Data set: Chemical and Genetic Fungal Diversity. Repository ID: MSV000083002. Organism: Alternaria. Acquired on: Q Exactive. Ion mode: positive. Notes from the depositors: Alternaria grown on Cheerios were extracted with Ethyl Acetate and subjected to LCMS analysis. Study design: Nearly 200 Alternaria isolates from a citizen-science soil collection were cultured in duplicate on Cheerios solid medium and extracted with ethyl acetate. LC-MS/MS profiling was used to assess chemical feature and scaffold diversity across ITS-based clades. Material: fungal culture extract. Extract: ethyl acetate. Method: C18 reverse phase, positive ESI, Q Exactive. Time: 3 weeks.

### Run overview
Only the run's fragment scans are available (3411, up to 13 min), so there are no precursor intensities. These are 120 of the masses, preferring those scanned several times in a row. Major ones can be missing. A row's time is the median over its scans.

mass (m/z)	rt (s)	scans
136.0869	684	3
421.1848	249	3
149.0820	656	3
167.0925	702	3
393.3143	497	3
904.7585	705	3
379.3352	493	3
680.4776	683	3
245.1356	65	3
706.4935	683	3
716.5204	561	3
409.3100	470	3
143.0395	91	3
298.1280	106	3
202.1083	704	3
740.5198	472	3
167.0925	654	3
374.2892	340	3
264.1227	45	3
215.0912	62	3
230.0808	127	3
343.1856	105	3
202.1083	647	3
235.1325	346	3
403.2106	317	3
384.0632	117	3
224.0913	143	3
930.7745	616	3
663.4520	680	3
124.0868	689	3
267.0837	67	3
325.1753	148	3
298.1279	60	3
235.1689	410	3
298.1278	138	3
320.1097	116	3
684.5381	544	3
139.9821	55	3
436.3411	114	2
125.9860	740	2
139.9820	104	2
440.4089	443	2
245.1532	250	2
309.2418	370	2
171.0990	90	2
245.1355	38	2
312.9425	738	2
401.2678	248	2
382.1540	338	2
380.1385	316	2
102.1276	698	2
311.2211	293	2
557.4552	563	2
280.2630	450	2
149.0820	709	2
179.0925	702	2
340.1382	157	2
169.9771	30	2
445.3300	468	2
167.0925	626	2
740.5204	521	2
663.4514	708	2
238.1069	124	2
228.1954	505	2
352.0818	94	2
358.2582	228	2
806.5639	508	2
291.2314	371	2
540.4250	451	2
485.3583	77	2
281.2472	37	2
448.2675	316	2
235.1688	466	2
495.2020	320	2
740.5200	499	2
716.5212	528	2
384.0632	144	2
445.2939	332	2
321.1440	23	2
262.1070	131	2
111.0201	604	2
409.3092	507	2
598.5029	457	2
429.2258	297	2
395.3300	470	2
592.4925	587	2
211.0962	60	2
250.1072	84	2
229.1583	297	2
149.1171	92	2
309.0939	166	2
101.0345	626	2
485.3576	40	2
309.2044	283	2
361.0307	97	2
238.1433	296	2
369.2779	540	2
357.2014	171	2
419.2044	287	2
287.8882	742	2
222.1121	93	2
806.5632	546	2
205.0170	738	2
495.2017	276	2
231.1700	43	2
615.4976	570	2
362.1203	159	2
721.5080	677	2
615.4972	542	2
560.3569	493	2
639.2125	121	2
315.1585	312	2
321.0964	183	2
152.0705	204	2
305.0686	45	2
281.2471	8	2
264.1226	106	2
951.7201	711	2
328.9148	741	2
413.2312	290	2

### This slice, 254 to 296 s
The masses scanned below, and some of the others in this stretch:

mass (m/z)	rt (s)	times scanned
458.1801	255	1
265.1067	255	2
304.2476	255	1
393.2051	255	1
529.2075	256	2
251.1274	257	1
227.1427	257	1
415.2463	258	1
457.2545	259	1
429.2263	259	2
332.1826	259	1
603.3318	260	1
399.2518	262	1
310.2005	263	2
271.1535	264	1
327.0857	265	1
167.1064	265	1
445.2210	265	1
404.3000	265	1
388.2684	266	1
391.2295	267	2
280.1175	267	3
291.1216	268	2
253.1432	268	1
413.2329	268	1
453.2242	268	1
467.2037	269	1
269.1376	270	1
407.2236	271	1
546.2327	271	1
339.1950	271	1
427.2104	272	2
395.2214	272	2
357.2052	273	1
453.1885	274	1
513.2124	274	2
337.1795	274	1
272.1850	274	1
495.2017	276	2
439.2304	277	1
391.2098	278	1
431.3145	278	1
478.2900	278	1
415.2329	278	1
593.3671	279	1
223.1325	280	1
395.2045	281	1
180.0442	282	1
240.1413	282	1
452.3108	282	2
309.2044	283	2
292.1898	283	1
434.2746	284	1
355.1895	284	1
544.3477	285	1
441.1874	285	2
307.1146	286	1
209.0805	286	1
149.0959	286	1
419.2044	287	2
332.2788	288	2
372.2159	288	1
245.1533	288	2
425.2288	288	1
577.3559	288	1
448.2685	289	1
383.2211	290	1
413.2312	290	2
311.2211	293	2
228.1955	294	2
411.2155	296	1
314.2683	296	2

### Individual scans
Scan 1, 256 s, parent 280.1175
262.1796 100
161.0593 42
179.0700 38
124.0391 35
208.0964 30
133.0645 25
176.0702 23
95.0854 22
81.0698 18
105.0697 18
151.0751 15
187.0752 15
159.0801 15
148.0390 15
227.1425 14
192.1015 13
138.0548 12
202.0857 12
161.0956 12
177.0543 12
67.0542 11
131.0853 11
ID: The ion is C14H18NO5+. This scan alone may not settle the call.
Ranked candidates for C14H17NO5 [M+H]+: C=C1C(O)C2(C(=O)N1OC)C(=CCC)C=CC(=O)C2O 23% | C=C1C2OC3(O)CC4OC3C2(C(=O)N1OC)C4C=CC 6% | CCC=C1C=CC(=O)C(O)C12C(=O)N(OC)C1(C)OC21 4% | other 67%
Annotated peaks: 208.0964: C11H14NO3+ (C3H4O2 lost) | 202.0857: C12H12NO2+ (C2H6O3 lost) | 192.1015: C11H14NO2+ (C3H4O3 lost) | 187.0752: C12H11O2+ (C2H7NO3 lost) | 179.0700: C10H11O3+ (C4H7NO2 lost) | 177.0543: C10H9O3+ (C4H9NO2 lost) | 176.0702: C10H10NO2+ (C4H8O3 lost) | 161.0956: C11H13O+ (C3H5NO4 lost) | 161.0593: C10H9O2+ (C4H9NO3 lost) | 159.0801: C11H11O+ (C3H7NO4 lost) | 151.0751: C9H11O2+ (C5H7NO3 lost) | 148.0390: C8H6NO2+ (C6H12O3 lost) | 138.0548: C7H8NO2+ (C7H10O3 lost) | 133.0645: C9H9O+ (C5H9NO4 lost) | 131.0853: C10H11+ (C4H7NO5 lost) | 124.0391: C6H6NO2+ (C8H12O3 lost) | 105.0697: C8H9+ (C6H9NO5 lost) | 95.0854: C7H11+ (C7H7NO5 lost) | 81.0698: C6H9+ (C8H9NO5 lost) | 67.0542: C5H7+

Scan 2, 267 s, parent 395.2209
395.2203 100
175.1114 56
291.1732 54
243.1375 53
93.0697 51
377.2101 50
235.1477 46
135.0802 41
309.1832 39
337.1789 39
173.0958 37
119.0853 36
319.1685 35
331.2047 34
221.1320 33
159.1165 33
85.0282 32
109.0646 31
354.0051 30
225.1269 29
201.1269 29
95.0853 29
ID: The ion is C25H31O4+.
Annotated peaks: 395.2203: precursor | 377.2101: C25H29O3+ (H2O lost) | 337.1789: C22H25O3+ (C3H6O lost) | 331.2047: C24H27O+ (CH2O2 + H2O lost) | 319.1685: C22H23O2+ (C3H8O2 lost) | 291.1732: C21H23O+ (C4H8O3 lost) | 243.1375: C16H19O2+ (C9H12O2 lost) | 235.1477: C18H19+ (C7H12O4 lost) | 225.1269: C16H17O+ (C9H14O3 lost) | 221.1320: C17H17+ (C8H14O4 lost) | 201.1269: C14H17O+ (C11H14O3 lost) | 175.1114: C12H15O+ | 173.0958: C12H13O+ | 159.1165: C12H15+ | 135.0802: C9H11O+ | 119.0853: C9H11+ | 109.0646: C7H9O+ | 95.0853: C7H11+ | 93.0697: C7H9+ | 85.0282: C4H5O2+

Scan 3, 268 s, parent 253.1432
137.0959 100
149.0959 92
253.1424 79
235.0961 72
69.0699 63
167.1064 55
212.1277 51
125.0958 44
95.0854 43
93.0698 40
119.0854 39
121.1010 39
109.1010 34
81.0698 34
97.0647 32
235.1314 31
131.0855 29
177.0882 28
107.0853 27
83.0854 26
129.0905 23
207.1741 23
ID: The ion is C14H21O4+.
Ranked candidates for C14H20O4 [M+H]+: bis(3-methylbut-2-enyl) (E)-but-2-enedioate, CC(C)=CCOC(=O)C=CC(=O)OCC=C(C)C 5% | (3,5-dihydroxy-1-adamantyl) 2-methylprop-2-enoate, C=C(C)C(=O)OC12CC3CC(O)(CC(O)(C3)C1)C2 5% | other 90%
Annotated peaks: 253.1424: precursor | 167.1064: C10H15O2+ (C4H6O2 lost) | 149.0959: C10H13O+ (C4H8O3 lost) | 137.0959: C9H13O+ (C5H8O3 lost) | 131.0855: C10H11+ (C4H10O4 lost) | 129.0905: C7H13O2+ (C7H8O2 lost) | 125.0958: C8H13O+ (C6H8O3 lost) | 119.0854: C9H11+ (C5H10O4 lost) | 109.1010: C8H13+ (C6H8O4 lost) | 107.0853: C8H11+ (C6H10O4 lost) | 97.0647: C6H9O+ (C8H12O3 lost) | 95.0854: C7H11+ (C7H10O4 lost) | 93.0698: C7H9+ (C7H12O4 lost) | 83.0854: C6H11+ (C8H10O4 lost) | 81.0698: C6H9+ (C8H12O4 lost) | 69.0699: C5H9+ (C9H12O4 lost)

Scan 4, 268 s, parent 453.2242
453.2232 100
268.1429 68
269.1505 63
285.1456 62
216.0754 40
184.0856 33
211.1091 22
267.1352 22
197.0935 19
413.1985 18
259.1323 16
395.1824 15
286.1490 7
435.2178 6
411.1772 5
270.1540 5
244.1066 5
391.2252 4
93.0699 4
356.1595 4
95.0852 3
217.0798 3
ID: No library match. Ranked ion formulas (unconfirmed): C25H34NaO6+ 0.24. By mass alone: 95.0852 C7H11+, 93.0699 C7H9+.

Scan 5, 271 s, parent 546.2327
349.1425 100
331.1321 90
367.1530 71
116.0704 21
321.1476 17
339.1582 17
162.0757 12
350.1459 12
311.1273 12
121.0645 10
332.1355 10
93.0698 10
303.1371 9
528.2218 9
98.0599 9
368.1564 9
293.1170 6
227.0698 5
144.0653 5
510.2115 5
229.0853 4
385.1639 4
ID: The ion is C28H36NO10+.
Annotated peaks: 528.2218: C28H34NO9+ (H2O lost) | 510.2115: C28H32NO8+ (2 H2O lost) | 367.1530: C22H23O5+ (C6H13NO5 lost) | 349.1425: C22H21O4+ (C6H15NO6 lost) | 339.1582: C21H23O4+ | 321.1476: C21H21O3+ | 311.1273: C19H19O4+ | 303.1371: C21H19O2+ | 293.1170: C19H17O3+ | 229.0853: C14H13O3+ | 227.0698: C14H11O3+ | 162.0757: C6H12NO4+ | 144.0653: C6H10NO3+ | 121.0645: C8H9O+ | 116.0704: C5H10NO2+ | 98.0599: C5H8NO+ | 93.0698: C7H9+

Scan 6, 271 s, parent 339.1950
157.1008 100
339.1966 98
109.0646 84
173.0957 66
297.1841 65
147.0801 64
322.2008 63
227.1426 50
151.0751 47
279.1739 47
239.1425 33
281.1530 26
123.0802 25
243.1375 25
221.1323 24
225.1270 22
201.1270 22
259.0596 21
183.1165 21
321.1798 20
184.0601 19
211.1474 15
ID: The ion is C22H27O3+.
Ranked candidates for C22H26O3 [M+H]+: CC12CCC(=O)C=C1C=CC1C2=CCC2(C)C1CCC21CCC(=O)O1 8% | CC(=O)C12OC1(C)CC1C3CCC4=CC(=O)C=CC4(C)C3=CCC12C 7% | other 85%
Annotated peaks: 339.1966: precursor | 297.1841: C20H25O2+ (C2H2O lost) | 281.1530: C19H21O2+ (C3H6O lost) | 279.1739: C20H23O+ (C2H4O2 lost) | 243.1375: C16H19O2+ (C6H8O lost) | 239.1425: C17H19O+ (C5H8O2 lost) | 227.1426: C16H19O+ (C6H8O2 lost) | 225.1270: C16H17O+ (C6H10O2 lost) | 221.1323: C17H17+ (C5H10O3 lost) | 211.1474: C16H19+ (C6H8O3 lost) | 201.1270: C14H17O+ (C8H10O2 lost) | 183.1165: C14H15+ (C8H12O3 lost) | 173.0957: C12H13O+ (C10H14O2 lost) | 157.1008: C12H13+ (C10H14O3 lost) | 151.0751: C9H11O2+ (C13H16O lost) | 147.0801: C10H11O+ (C12H16O2 lost) | 123.0802: C8H11O+ | 109.0646: C7H9O+

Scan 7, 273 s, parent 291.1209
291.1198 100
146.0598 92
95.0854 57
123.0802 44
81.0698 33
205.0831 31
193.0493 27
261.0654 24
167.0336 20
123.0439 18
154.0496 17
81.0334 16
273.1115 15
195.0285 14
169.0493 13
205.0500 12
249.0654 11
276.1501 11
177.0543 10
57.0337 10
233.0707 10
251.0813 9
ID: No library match. No confident formula. Neutral losses: H2O to 273.1115. By mass alone: 169.0493 C8H9O4+, 154.0496 C7H8NO3+, 123.0802 C8H11O+, 123.0439 C7H7O2+, 95.0854 C7H11+, 81.0698 C6H9+, 81.0334 C5H5O+, 57.0337 C3H5O+.

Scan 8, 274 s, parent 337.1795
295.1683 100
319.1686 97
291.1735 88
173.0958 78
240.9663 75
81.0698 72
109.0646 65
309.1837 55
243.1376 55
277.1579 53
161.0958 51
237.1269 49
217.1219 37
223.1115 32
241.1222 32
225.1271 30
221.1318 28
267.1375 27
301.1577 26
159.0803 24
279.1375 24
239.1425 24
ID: The ion is C22H25O3+.
Annotated peaks: 319.1686: C22H23O2+ (H2O lost) | 309.1837: C21H25O2+ (CO lost) | 301.1577: C22H21O+ (2 H2O lost) | 295.1683: C20H23O2+ (C2H2O lost) | 291.1735: C21H23O+ (CH2O2 lost) | 279.1375: C19H19O2+ (C3H6O lost) | 277.1579: C20H21O+ (C2H4O2 lost) | 267.1375: C18H19O2+ (C4H6O lost) | 243.1376: C16H19O2+ (C6H6O lost) | 241.1222: C16H17O2+ (C6H8O lost) | 239.1425: C17H19O+ (C5H6O2 lost) | 237.1269: C17H17O+ (C5H8O2 lost) | 225.1271: C16H17O+ (C6H8O2 lost) | 223.1115: C16H15O+ (C6H10O2 lost) | 221.1318: C17H17+ (C5H8O3 lost) | 217.1219: C14H17O2+ (C8H8O lost) | 173.0958: C12H13O+ (C10H12O2 lost) | 161.0958: C11H13O+ (C11H12O2 lost) | 159.0803: C11H11O+ (C11H14O2 lost) | 109.0646: C7H9O+ | 81.0698: C6H9+

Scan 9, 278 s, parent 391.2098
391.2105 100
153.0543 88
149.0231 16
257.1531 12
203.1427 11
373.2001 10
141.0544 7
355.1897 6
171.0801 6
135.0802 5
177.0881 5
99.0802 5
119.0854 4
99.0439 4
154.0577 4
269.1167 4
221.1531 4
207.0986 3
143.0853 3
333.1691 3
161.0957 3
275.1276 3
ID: Ion C22H31O6+, likely [M+H]+ of C22H30O6; structure open.
Annotated peaks: 391.2105: precursor | 373.2001: C22H29O5+ (H2O lost) | 355.1897: C22H27O4+ (2 H2O lost) | 257.1531: C17H21O2+ (C5H10O4 lost) | 221.1531: C14H21O2+ (C8H10O4 lost) | 203.1427: C14H19O+ (C8H12O5 lost) | 171.0801: C12H11O+ | 153.0543: C8H9O3+ | 149.0231: C8H5O3+ | 141.0544: C7H9O3+ | 135.0802: C9H11O+ | 119.0854: C9H11+ | 99.0802: C6H11O+ | 99.0439: C5H7O2+

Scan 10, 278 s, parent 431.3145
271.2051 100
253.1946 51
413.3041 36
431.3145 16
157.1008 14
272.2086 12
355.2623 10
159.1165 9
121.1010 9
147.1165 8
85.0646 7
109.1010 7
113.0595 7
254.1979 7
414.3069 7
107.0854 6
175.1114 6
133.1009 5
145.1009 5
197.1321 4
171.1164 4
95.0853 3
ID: The ion is C27H43O4+. Likely class: Steroids and steroid derivatives.
Annotated peaks: 431.3145: precursor | 413.3041: C27H41O3+ (H2O lost) | 355.2623: C24H35O2+ (C3H8O2 lost) | 271.2051: C19H27O+ (C8H16O3 lost) | 253.1946: C19H25+ (C8H18O4 lost) | 197.1321: C15H17+ | 175.1114: C12H15O+ | 171.1164: C13H15+ | 159.1165: C12H15+ | 157.1008: C12H13+ | 147.1165: C11H15+ | 145.1009: C11H13+ | 133.1009: C10H13+ | 113.0595: C6H9O2+ | 109.1010: C8H13+ | 107.0854: C8H11+ | 85.0646: C5H9O+

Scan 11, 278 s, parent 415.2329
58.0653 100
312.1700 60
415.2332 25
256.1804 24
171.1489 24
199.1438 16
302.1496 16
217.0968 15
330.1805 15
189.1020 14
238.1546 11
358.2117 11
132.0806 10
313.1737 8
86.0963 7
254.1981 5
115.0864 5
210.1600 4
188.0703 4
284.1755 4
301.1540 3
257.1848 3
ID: Level 2: Tentoxin | C22H30N4O4 | [M+H]+ | O=C1NC(CC(C)C)C(=O)N(C)C(=Cc2ccccc2)C(=O)NCC(=O)N(C)C1C Isomers are not excluded. Belongs to Organic acids and derivatives / Carboxylic acids and derivatives.
Annotated peaks: 415.2332: precursor | 358.2117: C20H28N3O3+ (C2H3NO lost) | 330.1805: C18H24N3O3+ (C4H7NO lost) | 312.1700: C18H22N3O2+ (C4H9NO2 lost) | 302.1496: C16H20N3O3+ (C6H11NO lost) | 301.1540: C17H21N2O3+ (C5H10N2O lost) | 284.1755: C17H22N3O+ (C5H9NO3 lost) | 256.1804: C16H22N3+ (C6H9NO4 lost) | 238.1546: C12H20N3O2+ (C10H11NO2 lost) | 217.0968: C12H13N2O2+ (C10H18N2O2 lost) | 210.1600: C11H20N3O+ | 199.1438: C10H19N2O2+ | 189.1020: C11H13N2O+ | 188.0703: C11H10NO2+ | 171.1489: C9H19N2O+ | 132.0806: C9H10N+ | 115.0864: C5H11N2O+ | 86.0963: C5H12N+ | 58.0653: C3H8N+

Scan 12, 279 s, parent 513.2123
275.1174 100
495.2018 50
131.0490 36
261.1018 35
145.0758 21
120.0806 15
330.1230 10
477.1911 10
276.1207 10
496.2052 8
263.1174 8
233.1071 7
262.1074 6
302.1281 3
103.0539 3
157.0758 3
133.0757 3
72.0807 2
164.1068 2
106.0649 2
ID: Ion C29H29N4O5+, likely [M+H]+ of C29H28N4O5; structure open. Likely class: Carboxylic acids and derivatives.
Annotated peaks: 495.2018: C29H27N4O4+ (H2O lost) | 477.1911: C29H25N4O3+ (2 H2O lost) | 330.1230: C20H16N3O2+ (C9H13NO3 lost) | 275.1174: C18H15N2O+ | 263.1174: C17H15N2O+ | 261.1018: C17H13N2O+ | 233.1071: C16H13N2+ | 145.0758: C9H9N2+ | 131.0490: C9H7O+ | 120.0806: C8H10N+

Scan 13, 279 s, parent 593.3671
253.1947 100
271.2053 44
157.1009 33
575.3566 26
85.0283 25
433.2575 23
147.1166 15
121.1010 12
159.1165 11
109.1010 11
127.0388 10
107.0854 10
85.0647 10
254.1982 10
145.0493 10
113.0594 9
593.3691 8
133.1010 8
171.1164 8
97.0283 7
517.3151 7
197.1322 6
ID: The ion is C33H53O9+. Likely class: Steroids and steroid derivatives.
Annotated peaks: 593.3691: precursor | 575.3566: C33H51O8+ (H2O lost) | 517.3151: C30H45O7+ (C3H8O2 lost) | 433.2575: C25H37O6+ (C8H16O3 lost) | 271.2053: C19H27O+ | 253.1947: C19H25+ | 197.1322: C15H17+ | 171.1164: C13H15+ | 159.1165: C12H15+ | 157.1009: C12H13+ | 147.1166: C11H15+ | 145.0493: C6H9O4+ | 133.1010: C10H13+ | 127.0388: C6H7O3+ | 113.0594: C6H9O2+ | 109.1010: C8H13+ | 107.0854: C8H11+ | 97.0283: C5H5O2+ | 85.0647: C5H9O+ | 85.0283: C4H5O2+

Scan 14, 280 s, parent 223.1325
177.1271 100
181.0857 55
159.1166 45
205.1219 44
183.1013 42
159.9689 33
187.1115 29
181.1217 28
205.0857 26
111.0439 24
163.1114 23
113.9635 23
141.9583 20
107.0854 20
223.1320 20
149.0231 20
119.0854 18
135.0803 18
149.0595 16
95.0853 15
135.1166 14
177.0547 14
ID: The ion is C13H19O3+.
Annotated peaks: 223.1320: precursor | 205.1219: C13H17O2+ (H2O lost) | 187.1115: C13H15O+ (2 H2O lost) | 183.1013: C10H15O3+ (C3H4 lost) | 181.1217: C11H17O2+ (C2H2O lost) | 181.0857: C10H13O3+ (C3H6 lost) | 177.1271: C12H17O+ (CH2O2 lost) | 163.1114: C11H15O+ (C2H4O2 lost) | 159.1166: C12H15+ (CH2O2 + H2O lost) | 149.0595: C9H9O2+ (C4H10O lost) | 135.1166: C10H15+ (C3H4O3 lost) | 135.0803: C9H11O+ (C4H8O2 lost) | 119.0854: C9H11+ (C4H8O3 lost) | 111.0439: C6H7O2+ (C7H12O lost) | 107.0854: C8H11+ (C5H8O3 lost) | 95.0853: C7H11+ (C6H8O3 lost)

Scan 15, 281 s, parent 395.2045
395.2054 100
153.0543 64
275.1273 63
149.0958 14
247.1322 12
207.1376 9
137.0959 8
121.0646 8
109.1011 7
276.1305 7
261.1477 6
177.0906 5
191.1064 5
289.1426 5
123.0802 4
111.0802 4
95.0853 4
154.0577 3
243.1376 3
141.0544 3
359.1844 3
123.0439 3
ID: Ion C21H31O7+, likely [M+H]+ of C21H30O7; structure open.
Ranked candidates for C21H30O7 [M+H]+: Emerone C, Cc1oc(=O)c2c(c1C)OC1(C)C(C2)C(C)C(C)(O)OC1C(O)C(=O)C(C)C 38% | other 62%
Annotated peaks: 395.2054: precursor | 359.1844: C21H27O5+ (2 H2O lost) | 289.1426: C17H21O4+ (C4H10O3 lost) | 275.1273: C16H19O4+ (C5H12O3 lost) | 261.1477: C16H21O3+ (C5H10O4 lost) | 247.1322: C15H19O3+ (C6H12O4 lost) | 243.1376: C16H19O2+ (C5H12O5 lost) | 207.1376: C13H19O2+ (C8H12O5 lost) | 191.1064: C12H15O2+ | 177.0906: C11H13O2+ | 153.0543: C8H9O3+ | 149.0958: C10H13O+ | 141.0544: C7H9O3+ | 137.0959: C9H13O+ | 123.0802: C8H11O+ | 123.0439: C7H7O2+ | 121.0646: C8H9O+ | 111.0802: C7H11O+ | 109.1011: C8H13+ | 95.0853: C7H11+

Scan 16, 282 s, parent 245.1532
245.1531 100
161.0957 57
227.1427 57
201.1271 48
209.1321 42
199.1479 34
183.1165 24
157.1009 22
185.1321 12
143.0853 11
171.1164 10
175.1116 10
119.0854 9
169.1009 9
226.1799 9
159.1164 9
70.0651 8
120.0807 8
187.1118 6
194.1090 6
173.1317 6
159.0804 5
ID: Level 4: C16H21O2+.
Annotated peaks: 245.1531: precursor | 227.1427: C16H19O+ (H2O lost) | 209.1321: C16H17+ (2 H2O lost) | 201.1271: C14H17O+ (C2H4O lost) | 199.1479: C15H19+ (CH2O2 lost) | 187.1118: C13H15O+ (C3H6O lost) | 185.1321: C14H17+ (C2H4O2 lost) | 183.1165: C14H15+ (C2H6O2 lost) | 175.1116: C12H15O+ (C4H6O lost) | 173.1317: C13H17+ (C3H4O2 lost) | 171.1164: C13H15+ (C3H6O2 lost) | 169.1009: C13H13+ (C3H8O2 lost) | 161.0957: C11H13O+ (C5H8O lost) | 159.1164: C12H15+ (C4H6O2 lost) | 159.0804: C11H11O+ (C5H10O lost) | 157.1009: C12H13+ (C4H8O2 lost) | 143.0853: C11H11+ (C5H10O2 lost) | 119.0854: C9H11+ (C7H10O2 lost)

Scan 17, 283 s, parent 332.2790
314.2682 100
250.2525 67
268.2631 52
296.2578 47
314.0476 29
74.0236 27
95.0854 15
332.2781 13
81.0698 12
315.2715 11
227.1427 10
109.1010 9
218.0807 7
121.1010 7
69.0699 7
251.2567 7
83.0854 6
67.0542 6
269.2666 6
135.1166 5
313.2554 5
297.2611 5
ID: Ion C18H38NO4+, likely [M+H]+ of C18H37NO4; structure open. Likely class: Fatty Acyls.
Ranked candidates for C18H37NO4 [M+H]+: Simplifungin, CCCCCCC(O)CCCCCCCCC(O)C(N)C(=O)O 10% | CCCCCCCCCCCCCC(O)CC(O)C(N)C(=O)O (in silico) 3% | other 87%
Annotated peaks: 332.2781: precursor | 314.2682: C18H36NO3+ (H2O lost) | 296.2578: C18H34NO2+ (2 H2O lost) | 268.2631: C17H34NO+ (CH2O2 + H2O lost) | 250.2525: C17H32N+ | 135.1166: C10H15+ | 109.1010: C8H13+ | 95.0854: C7H11+ | 83.0854: C6H11+ | 81.0698: C6H9+ | 74.0236: C2H4NO2+ | 69.0699: C5H9+ | 67.0542: C5H7+

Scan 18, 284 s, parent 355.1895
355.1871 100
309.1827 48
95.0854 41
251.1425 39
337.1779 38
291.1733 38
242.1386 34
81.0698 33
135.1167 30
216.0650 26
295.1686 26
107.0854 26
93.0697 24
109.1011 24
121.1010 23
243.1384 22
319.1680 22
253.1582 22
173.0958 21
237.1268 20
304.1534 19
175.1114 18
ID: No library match. No confident formula. Neutral losses: 2 H2O to 319.1680, C2H4O2 to 295.1686, CH2O2 + H2O to 291.1733. By mass alone: 135.1167 C10H15+, 109.1011 C8H13+, 107.0854 C8H11+, 95.0854 C7H11+, 93.0697 C7H9+, 81.0698 C6H9+.

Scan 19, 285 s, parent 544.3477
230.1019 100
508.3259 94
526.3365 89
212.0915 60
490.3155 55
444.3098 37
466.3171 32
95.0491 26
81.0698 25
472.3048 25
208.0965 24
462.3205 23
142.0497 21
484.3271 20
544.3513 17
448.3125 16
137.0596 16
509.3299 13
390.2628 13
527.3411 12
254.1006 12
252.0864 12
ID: Formula only (level 4): C28H49NO9, [M+H]+.
Annotated peaks: 544.3513: precursor | 526.3365: C28H48NO8+ (H2O lost) | 508.3259: C28H46NO7+ (2 H2O lost) | 490.3155: C28H44NO6+ (3 H2O lost) | 484.3271: C26H46NO7+ (C2H4O2 lost) | 472.3048: C28H42NO5+ | 466.3171: C26H44NO6+ (C2H6O3 lost) | 462.3205: C27H44NO5+ | 444.3098: C27H42NO4+ | 252.0864: C12H14NO5+ | 230.1019: C10H16NO5+ | 212.0915: C10H14NO4+ | 208.0965: C11H14NO3+ | 142.0497: C6H8NO3+ | 137.0596: C8H9O2+ | 95.0491: C6H7O+ | 81.0698: C6H9+

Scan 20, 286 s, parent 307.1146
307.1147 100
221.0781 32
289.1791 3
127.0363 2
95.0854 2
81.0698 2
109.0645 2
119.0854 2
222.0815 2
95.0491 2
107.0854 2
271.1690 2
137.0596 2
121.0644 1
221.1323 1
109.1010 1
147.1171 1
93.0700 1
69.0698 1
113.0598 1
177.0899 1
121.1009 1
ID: Ion C14H20NaO6+, likely [M+Na]+ of C14H20O6; structure open.
Ranked candidates for C14H20O6 [M+Na]+: Aspinolide B, CC=CC(=O)OC1C=CC(O)C(O)CCC(=O)OC1C 12% | (9-hydroxy-2-methyl-5,10-dioxooxecan-3-yl) but-2-enoate, CC=CC(=O)OC1CC(=O)CCCC(O)C(=O)OC1C 6% | CC1CC(=O)OC(C)CC(=O)OC(C)CC=CC(=O)O1 (in silico) 4% | CC=CC(=O)OC(C)C(O)C=CC(O)C1CCC(=O)O1 3% | Bartanolide, CC=CC(=O)OC1CC(C)OC(=O)CCC(O)CC1=O 3% | other 72%
Annotated peaks: 307.1147: precursor | 221.0781: C10H14NaO4+ (C4H6O2 lost) | 147.1171: C11H15+ (C3H5NaO6 lost) | 137.0596: C8H9O2+ (C6H11NaO4 lost) | 127.0363: C4H8NaO3+ (C10H12O3 lost) | 121.0644: C8H9O+ (C6H11NaO5 lost) | 119.0854: C9H11+ (C5H9NaO6 lost) | 109.1010: C8H13+ (C6H7NaO6 lost) | 109.0645: C7H9O+ (C7H11NaO5 lost) | 107.0854: C8H11+ | 95.0854: C7H11+ | 95.0491: C6H7O+ | 93.0700: C7H9+ | 81.0698: C6H9+

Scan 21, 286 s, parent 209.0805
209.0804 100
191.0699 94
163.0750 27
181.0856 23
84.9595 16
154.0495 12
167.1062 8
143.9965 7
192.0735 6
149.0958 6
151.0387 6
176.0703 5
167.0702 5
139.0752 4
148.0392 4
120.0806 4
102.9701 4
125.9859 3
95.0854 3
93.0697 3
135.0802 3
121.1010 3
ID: Ion C11H13O4+, likely [M+H]+ of C11H12O4; structure open.
Ranked candidates for C11H12O4 [M+H]+: 6-Methoxymellein, COc1cc(O)c2c(c1)CC(C)OC2=O 6% | Monaschromone, Cc1c(O)cc2c(c1O)C(=O)OC(C)C2 4% | 2,4-dihydroxy-3-methyl-6-(2-oxopropyl)benzaldehyde, CC(=O)Cc1cc(O)c(C)c(O)c1C=O 3% | other 87%
Annotated peaks: 209.0804: precursor | 191.0699: C11H11O3+ (H2O lost) | 181.0856: C10H13O3+ (CO lost) | 167.0702: C9H11O3+ (C2H2O lost) | 163.0750: C10H11O2+ (CH2O2 lost) | 151.0387: C8H7O3+ (C3H6O lost) | 139.0752: C8H11O2+ (C3H2O2 lost)

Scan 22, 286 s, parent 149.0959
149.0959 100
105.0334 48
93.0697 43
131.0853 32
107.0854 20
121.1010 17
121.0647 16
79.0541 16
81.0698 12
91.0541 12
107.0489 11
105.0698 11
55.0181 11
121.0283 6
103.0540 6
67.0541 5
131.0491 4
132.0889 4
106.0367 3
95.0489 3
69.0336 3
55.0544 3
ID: The ion is C10H13O+.
Annotated peaks: 149.0959: precursor | 131.0853: C10H11+ (H2O lost) | 121.0647: C8H9O+ (C2H4 lost) | 107.0854: C8H11+ (C2H2O lost) | 107.0489: C7H7O+ (C3H6 lost) | 105.0698: C8H9+ (C2H4O lost) | 105.0334: C7H5O+ (C3H8 lost) | 103.0540: C8H7+ (C2H6O lost) | 95.0489: C6H7O+ (C4H6 lost) | 93.0697: C7H9+ (C3H4O lost) | 91.0541: C7H7+ (C3H6O lost) | 81.0698: C6H9+ (C4H4O lost) | 79.0541: C6H7+ (C4H6O lost) | 69.0336: C4H5O+ (C6H8 lost) | 67.0541: C5H7+ (C5H6O lost) | 55.0544: C4H7+ (C6H6O lost) | 55.0181: C3H3O+ (C7H10 lost)

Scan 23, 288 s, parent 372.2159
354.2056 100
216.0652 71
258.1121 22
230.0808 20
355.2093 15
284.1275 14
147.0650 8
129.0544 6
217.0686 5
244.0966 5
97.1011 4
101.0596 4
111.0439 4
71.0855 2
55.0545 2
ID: The ion is C22H30NO4+. Likely class: Pyridines and derivatives.
Annotated peaks: 354.2056: C22H28NO3+ (H2O lost) | 284.1275: C17H18NO3+ (C5H12O lost) | 258.1121: C15H16NO3+ (C7H14O lost) | 244.0966: C14H14NO3+ (C8H16O lost) | 230.0808: C13H12NO3+ (C9H18O lost) | 216.0652: C12H10NO3+ (C10H20O lost) | 147.0650: C6H11O4+ | 129.0544: C6H9O3+ | 97.1011: C7H13+

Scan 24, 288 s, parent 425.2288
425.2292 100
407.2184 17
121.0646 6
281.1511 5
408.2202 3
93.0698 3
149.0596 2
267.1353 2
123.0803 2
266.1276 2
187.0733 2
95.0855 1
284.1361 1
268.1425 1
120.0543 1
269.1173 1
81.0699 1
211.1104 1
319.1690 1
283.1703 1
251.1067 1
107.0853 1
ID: Ion formula probably C24H34NaO5+.
Annotated peaks: 425.2292: precursor | 407.2184: C24H32NaO4+ (H2O lost) | 319.1690: C22H23O2+ | 281.1511: C17H22NaO2+ (C7H12O3 lost) | 269.1173: C17H17O3+ | 267.1353: C16H20NaO2+ (C8H14O3 lost) | 266.1276: C16H19NaO2+• | 187.0733: C10H12NaO2+ | 149.0596: C9H9O2+ | 123.0803: C8H11O+ | 121.0646: C8H9O+ | 107.0853: C8H11+ | 95.0855: C7H11+ | 93.0698: C7H9+ | 81.0699: C6H9+

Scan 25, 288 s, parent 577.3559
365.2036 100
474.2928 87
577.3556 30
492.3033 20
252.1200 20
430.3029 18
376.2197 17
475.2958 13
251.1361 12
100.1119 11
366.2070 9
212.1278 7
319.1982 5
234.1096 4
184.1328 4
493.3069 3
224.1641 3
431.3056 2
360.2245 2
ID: Ion C28H50N4NaO7+, likely [M+Na]+ of C28H50N4O7; structure open.
Annotated peaks: 577.3556: precursor | 492.3033: C24H43N3NaO6+ (C4H7NO lost) | 474.2928: C24H41N3NaO5+ (C4H9NO2 lost) | 430.3029: C23H41N3NaO3+ (C5H9NO4 lost) | 376.2197: C18H31N3NaO4+ | 252.1200: C11H19NNaO4+ | 251.1361: C11H20N2NaO3+ | 212.1278: C11H18NO3+ | 100.1119: C6H14N+

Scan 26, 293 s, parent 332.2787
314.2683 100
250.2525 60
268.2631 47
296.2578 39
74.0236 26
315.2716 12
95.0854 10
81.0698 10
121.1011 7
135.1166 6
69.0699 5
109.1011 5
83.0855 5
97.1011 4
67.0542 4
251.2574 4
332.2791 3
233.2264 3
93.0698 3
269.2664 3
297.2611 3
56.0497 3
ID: The ion is C18H38NO4+. Likely class: Fatty Acyls.
Annotated peaks: 332.2791: precursor | 314.2683: C18H36NO3+ (H2O lost) | 296.2578: C18H34NO2+ (2 H2O lost) | 268.2631: C17H34NO+ (CH2O2 + H2O lost) | 250.2525: C17H32N+ | 135.1166: C10H15+ | 109.1011: C8H13+ | 97.1011: C7H13+ | 95.0854: C7H11+ | 83.0855: C6H11+ | 81.0698: C6H9+ | 74.0236: C2H4NO2+ | 69.0699: C5H9+ | 67.0542: C5H7+

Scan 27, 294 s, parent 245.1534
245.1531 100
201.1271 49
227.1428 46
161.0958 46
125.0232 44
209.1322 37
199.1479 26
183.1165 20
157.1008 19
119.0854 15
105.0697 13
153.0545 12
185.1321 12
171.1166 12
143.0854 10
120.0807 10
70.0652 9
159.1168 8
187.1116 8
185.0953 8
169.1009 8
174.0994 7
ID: Level 4: C16H21O2+.
Annotated peaks: 245.1531: precursor | 227.1428: C16H19O+ (H2O lost) | 209.1322: C16H17+ (2 H2O lost) | 201.1271: C14H17O+ (C2H4O lost) | 199.1479: C15H19+ (CH2O2 lost) | 187.1116: C13H15O+ (C3H6O lost) | 185.1321: C14H17+ (C2H4O2 lost) | 185.0953: C13H13O+ (C3H8O lost) | 183.1165: C14H15+ (C2H6O2 lost) | 171.1166: C13H15+ (C3H6O2 lost) | 169.1009: C13H13+ (C3H8O2 lost) | 161.0958: C11H13O+ (C5H8O lost) | 159.1168: C12H15+ (C4H6O2 lost) | 157.1008: C12H13+ (C4H8O2 lost) | 143.0854: C11H11+ (C5H10O2 lost) | 119.0854: C9H11+ (C7H10O2 lost) | 105.0697: C8H9+ (C8H12O2 lost)

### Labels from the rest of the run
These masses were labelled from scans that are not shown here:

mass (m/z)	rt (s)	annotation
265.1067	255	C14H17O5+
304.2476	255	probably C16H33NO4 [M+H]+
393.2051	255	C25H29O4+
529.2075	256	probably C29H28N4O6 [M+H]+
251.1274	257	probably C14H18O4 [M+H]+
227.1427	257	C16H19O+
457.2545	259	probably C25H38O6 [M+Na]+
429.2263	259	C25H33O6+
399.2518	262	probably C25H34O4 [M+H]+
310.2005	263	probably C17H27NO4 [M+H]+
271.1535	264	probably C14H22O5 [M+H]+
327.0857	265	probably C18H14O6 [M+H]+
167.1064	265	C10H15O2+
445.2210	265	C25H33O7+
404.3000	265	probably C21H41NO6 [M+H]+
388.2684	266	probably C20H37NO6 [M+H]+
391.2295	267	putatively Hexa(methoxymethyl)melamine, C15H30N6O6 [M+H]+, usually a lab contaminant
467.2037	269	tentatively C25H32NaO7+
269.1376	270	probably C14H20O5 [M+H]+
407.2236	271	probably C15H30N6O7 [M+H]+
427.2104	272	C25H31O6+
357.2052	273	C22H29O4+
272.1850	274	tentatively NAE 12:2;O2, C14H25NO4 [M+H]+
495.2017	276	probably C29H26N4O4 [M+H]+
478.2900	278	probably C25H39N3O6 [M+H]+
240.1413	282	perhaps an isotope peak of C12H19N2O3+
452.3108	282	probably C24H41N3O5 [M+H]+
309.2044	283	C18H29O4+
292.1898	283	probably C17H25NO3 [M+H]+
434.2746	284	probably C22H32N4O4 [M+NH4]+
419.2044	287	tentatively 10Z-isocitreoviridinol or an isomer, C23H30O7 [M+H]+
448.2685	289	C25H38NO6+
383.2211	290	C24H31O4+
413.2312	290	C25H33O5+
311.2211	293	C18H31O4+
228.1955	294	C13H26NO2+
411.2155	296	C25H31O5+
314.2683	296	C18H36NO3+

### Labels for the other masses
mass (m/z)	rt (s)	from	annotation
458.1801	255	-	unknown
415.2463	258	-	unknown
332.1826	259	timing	probably [M+Na]+ of the molecule that gives 310.2005 (C17H27NO4)
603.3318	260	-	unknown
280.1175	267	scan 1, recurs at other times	probably C14H18NO5+ (perhaps background, or a peak's tail)
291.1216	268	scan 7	unknown
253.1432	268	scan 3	C14H21O4+
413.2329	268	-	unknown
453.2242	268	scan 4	unknown
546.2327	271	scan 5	C28H36NO10+
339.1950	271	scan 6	C22H27O3+
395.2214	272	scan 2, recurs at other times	C25H31O4+ (perhaps background, or a peak's tail)
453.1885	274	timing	probably [M+K]+ of the molecule that gives 415.2329 (putatively Tentoxin or an isomer)
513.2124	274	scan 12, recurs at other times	probably C29H28N4O5 [M+H]+ (perhaps background, or a peak's tail)
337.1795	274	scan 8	C22H25O3+
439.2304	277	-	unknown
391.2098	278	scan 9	probably C22H30O6 [M+H]+
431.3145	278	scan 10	C27H43O4+
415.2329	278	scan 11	putatively Tentoxin or an isomer, C22H30N4O4 [M+H]+
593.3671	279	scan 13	C33H53O9+
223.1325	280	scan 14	C13H19O3+
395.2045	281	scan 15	probably C21H30O7 [M+H]+
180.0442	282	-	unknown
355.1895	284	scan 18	unknown
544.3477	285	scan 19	probably C28H49NO9 [M+H]+
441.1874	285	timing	probably [M+Na]+ of the molecule that gives 419.2044 (tentatively 10Z-isocitreoviridinol or an isomer)
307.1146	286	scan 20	probably C14H20O6 [M+Na]+
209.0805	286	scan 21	probably C11H12O4 [M+H]+
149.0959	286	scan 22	C10H13O+
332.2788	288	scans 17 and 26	probably C18H37NO4 [M+H]+
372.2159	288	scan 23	C22H30NO4+
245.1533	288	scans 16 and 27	C16H21O2+
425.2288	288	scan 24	tentatively C24H34NaO5+
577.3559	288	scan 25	probably C28H50N4O7 [M+Na]+

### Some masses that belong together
- At 263 s, 2 masses probably come from one molecule, C17H27NO4: 310.2005 [M+H]+ and 332.1826 [M+Na]+.
- At 278 s, 2 masses probably come from one molecule, putatively Tentoxin or an isomer (C22H30N4O4): 415.2329 [M+H]+ and 453.1885 [M+K]+.
- At 287 s, 2 masses probably come from one molecule, tentatively 10Z-isocitreoviridinol or an isomer (C23H30O7): 419.2044 [M+H]+ and 441.1874 [M+Na]+.